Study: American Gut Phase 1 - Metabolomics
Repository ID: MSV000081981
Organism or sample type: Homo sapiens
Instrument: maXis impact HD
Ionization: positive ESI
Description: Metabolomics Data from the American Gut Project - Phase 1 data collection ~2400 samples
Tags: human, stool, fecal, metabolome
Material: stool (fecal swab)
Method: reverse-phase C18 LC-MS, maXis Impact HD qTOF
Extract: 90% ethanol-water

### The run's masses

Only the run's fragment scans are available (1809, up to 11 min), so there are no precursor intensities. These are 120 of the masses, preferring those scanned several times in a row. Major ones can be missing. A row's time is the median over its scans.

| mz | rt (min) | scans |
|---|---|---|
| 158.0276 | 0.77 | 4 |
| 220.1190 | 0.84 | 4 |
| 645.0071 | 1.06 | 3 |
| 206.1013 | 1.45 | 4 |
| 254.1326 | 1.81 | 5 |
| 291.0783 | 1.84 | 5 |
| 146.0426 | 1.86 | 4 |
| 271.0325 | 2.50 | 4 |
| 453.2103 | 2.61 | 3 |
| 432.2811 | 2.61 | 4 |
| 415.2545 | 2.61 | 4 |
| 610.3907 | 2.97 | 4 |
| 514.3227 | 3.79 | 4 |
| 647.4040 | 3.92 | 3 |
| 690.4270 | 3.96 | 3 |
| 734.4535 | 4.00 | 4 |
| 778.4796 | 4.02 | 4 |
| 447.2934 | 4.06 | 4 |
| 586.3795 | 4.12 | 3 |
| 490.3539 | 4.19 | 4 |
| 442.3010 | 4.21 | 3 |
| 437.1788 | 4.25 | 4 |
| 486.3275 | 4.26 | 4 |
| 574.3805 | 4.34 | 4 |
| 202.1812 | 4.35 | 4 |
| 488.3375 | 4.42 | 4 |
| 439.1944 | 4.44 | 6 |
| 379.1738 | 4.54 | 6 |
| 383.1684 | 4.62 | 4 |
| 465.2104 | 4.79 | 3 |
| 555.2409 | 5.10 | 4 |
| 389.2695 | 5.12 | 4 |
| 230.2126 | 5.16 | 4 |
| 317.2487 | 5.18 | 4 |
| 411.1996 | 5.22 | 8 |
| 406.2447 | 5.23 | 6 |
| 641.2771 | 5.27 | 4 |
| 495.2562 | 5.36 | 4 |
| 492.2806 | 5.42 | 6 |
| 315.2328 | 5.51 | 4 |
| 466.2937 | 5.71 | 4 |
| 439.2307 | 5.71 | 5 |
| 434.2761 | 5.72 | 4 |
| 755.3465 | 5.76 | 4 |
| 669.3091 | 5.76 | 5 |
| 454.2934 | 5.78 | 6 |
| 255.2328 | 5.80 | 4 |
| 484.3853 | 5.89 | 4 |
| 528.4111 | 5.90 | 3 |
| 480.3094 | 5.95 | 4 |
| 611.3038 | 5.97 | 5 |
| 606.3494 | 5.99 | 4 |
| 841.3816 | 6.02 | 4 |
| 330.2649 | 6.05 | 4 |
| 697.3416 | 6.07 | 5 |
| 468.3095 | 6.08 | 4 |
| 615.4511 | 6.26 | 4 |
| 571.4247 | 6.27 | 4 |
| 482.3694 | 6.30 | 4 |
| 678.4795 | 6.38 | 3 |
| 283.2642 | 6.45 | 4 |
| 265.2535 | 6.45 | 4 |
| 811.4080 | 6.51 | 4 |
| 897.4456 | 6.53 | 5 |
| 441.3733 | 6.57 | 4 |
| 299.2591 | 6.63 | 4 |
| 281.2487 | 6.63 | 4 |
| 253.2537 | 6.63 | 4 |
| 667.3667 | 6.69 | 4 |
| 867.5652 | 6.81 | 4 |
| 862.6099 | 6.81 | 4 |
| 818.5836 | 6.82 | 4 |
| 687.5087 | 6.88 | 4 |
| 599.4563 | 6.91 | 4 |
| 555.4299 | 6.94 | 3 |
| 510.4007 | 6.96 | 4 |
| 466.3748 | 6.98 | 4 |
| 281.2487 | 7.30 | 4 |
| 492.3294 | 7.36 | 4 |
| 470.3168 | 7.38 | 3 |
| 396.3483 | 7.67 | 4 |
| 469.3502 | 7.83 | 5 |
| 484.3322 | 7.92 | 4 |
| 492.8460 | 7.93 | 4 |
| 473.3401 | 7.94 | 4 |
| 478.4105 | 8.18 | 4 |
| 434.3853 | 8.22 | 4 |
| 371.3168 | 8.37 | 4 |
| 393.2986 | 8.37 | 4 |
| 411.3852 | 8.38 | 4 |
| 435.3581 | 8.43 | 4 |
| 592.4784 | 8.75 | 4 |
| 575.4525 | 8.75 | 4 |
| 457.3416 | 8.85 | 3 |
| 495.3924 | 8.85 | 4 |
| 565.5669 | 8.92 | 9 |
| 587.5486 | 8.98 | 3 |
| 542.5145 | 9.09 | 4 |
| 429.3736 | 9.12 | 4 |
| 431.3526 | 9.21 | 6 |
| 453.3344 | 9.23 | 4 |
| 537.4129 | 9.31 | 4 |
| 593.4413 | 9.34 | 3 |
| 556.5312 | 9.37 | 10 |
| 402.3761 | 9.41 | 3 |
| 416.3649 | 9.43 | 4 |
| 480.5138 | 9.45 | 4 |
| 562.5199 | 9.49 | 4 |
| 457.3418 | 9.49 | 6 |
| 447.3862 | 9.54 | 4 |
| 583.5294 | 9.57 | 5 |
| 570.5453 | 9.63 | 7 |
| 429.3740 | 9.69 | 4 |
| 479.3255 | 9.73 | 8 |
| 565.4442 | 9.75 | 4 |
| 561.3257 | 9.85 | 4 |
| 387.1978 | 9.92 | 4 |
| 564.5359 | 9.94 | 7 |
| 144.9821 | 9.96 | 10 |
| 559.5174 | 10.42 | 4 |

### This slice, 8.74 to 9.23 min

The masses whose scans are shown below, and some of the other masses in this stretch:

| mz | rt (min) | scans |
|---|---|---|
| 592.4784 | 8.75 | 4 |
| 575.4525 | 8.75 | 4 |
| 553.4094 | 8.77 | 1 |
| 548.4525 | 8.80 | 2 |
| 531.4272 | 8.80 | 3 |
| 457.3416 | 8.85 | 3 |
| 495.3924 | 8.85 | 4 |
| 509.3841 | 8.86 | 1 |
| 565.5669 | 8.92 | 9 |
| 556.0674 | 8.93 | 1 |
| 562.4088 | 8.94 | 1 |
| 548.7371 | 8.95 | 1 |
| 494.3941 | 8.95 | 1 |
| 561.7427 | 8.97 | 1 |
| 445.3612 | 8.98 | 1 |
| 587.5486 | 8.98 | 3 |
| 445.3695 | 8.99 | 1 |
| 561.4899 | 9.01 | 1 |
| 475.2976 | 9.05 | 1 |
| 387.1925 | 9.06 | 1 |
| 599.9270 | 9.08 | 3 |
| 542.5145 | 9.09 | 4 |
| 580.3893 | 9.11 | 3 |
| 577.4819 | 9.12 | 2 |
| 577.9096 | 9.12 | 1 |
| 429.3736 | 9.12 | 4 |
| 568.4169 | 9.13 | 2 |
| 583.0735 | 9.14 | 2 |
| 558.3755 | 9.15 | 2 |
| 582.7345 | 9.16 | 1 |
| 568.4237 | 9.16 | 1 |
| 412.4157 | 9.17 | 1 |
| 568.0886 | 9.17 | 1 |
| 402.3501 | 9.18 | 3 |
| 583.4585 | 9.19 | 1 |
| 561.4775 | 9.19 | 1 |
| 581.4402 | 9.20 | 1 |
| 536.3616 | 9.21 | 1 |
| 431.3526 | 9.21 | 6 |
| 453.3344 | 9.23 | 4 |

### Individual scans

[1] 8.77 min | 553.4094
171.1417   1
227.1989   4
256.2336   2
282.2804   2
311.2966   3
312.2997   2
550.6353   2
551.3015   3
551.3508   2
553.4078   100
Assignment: Best ion formula, uncertain: C30H58NaO7+. A better scan would help confirm this.

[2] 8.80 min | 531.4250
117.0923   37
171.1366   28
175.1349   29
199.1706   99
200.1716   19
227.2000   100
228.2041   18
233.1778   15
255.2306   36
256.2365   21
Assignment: The ion is C30H59O7+. A better scan would help confirm this.

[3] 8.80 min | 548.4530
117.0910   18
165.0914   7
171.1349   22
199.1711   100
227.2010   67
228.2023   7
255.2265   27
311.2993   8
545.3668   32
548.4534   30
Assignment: The ion is C30H62NO7+. A better scan would help confirm this.

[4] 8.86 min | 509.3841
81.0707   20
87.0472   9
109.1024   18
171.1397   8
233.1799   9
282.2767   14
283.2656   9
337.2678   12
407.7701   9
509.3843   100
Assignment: Best ion formula, uncertain: C30H53O6+.

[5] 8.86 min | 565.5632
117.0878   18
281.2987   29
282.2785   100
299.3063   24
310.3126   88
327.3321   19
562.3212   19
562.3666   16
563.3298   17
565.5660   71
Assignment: Best ion formula, uncertain: C36H73N2O2+. A better scan would help confirm this.

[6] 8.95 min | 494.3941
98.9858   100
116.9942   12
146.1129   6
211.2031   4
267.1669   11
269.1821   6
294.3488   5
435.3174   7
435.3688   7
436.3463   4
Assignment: Best ion formula, uncertain: C26H57NO5P+. A better scan would help confirm this. Estimated probability 0.77.

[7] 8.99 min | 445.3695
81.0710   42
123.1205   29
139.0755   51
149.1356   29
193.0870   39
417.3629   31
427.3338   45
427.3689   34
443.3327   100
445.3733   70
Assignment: Best ion formula, uncertain: C29H49O3+. A better scan would help confirm this.

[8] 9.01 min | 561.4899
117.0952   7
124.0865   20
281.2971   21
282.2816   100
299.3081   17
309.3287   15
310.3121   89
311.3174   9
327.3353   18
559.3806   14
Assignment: Best ion formula, uncertain: C36H65O4+. A better scan would help confirm this. Much of the strong signal is not assigned to this ion.

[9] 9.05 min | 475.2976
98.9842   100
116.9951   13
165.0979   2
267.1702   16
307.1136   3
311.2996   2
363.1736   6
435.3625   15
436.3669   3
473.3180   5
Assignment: Best ion formula, uncertain: C28H44O4P+. A better scan would help confirm this. Estimated probability 0.73.
Peak assignments: m/z 98.9842 H4O4P+ | m/z 267.1702 C12H28O4P+ | m/z 363.1736 C20H28O4P+

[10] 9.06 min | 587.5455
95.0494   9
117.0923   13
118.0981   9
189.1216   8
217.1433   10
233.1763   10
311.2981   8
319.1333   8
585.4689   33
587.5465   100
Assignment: Best ion formula, uncertain: C36H72N2NaO2+. Another ion of the same compound would help confirm this.

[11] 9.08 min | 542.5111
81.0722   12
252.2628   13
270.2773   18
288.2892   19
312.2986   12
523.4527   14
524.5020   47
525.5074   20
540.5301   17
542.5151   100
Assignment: The ion is C33H68NO4+. A better scan would help confirm this.

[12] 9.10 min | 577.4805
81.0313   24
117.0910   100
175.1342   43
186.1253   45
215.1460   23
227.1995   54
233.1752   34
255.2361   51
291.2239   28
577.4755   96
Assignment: Fragments with one fitting formula: 117.0910 C6H13O2+.

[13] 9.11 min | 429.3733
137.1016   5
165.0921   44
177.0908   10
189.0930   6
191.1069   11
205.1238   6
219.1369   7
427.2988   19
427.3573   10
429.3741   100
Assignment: The ion is C29H49O2+.

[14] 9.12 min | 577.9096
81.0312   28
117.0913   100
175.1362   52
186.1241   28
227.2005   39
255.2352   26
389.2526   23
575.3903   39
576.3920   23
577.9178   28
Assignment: Fragments with one fitting formula: 117.0913 C6H13O2+.

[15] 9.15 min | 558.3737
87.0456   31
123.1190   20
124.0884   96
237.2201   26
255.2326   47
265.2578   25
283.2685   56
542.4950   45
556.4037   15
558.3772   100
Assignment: No confident match or formula.

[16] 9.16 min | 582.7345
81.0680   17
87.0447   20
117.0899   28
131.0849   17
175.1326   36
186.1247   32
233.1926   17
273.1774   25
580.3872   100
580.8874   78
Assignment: Fragments with one fitting formula: 131.0849 C10H11+, 87.0447 C4H7O2+.

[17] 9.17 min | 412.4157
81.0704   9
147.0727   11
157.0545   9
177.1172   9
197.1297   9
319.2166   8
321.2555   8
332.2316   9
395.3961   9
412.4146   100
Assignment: Best ion formula, uncertain: C26H54NO2+. A better scan would help confirm this.

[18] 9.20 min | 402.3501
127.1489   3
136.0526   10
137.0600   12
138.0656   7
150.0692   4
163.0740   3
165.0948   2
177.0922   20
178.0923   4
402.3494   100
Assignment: Fragments with one fitting formula: 138.0656 C6H8N3O+, 127.1489 C9H19+.

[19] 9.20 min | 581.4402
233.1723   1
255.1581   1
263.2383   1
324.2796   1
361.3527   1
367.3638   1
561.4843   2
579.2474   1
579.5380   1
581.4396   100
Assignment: Best ion formula, uncertain: C32H62NaO7+. Another ion of the same compound would help confirm this.

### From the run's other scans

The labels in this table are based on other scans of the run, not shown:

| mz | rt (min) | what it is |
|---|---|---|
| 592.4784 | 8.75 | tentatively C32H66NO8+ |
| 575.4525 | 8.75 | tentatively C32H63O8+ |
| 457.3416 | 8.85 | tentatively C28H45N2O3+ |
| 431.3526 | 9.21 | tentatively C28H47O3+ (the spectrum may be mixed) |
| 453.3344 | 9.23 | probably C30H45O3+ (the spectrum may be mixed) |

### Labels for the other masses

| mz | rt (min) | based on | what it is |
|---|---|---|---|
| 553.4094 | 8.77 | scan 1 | tentatively C30H58NaO7+ |
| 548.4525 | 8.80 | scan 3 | probably C30H62NO7+ |
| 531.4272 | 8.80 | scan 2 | probably C30H59O7+ |
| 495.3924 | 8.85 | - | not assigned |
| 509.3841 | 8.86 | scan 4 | tentatively C30H53O6+ |
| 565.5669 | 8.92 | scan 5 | tentatively C36H73N2O2+ |
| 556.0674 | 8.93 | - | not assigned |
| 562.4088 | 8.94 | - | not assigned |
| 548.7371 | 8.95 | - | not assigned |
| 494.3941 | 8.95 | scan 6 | tentatively C26H57NO5P+ |
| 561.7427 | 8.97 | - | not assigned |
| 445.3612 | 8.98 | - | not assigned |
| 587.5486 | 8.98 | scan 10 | tentatively C36H72N2NaO2+ |
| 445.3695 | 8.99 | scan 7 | tentatively C29H49O3+ |
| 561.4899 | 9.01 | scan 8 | tentatively C36H65O4+ (the spectrum may be mixed) |
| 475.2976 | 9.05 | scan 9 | tentatively C28H44O4P+ |
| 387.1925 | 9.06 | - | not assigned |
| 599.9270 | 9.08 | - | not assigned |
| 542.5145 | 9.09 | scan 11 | probably C33H68NO4+ |
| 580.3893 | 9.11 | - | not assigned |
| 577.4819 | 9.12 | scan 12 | not assigned |
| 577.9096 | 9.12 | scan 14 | not assigned |
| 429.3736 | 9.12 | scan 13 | probably C29H49O2+ |
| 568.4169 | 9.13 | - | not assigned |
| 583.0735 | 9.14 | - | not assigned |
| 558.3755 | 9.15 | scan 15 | not assigned |
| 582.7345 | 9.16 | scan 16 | not assigned |
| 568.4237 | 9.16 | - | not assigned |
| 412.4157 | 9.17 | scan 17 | tentatively C26H54NO2+ |
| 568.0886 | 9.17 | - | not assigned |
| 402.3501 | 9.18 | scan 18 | not assigned |
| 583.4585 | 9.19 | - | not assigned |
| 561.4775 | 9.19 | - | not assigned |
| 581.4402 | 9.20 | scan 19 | tentatively C32H62NaO7+ |
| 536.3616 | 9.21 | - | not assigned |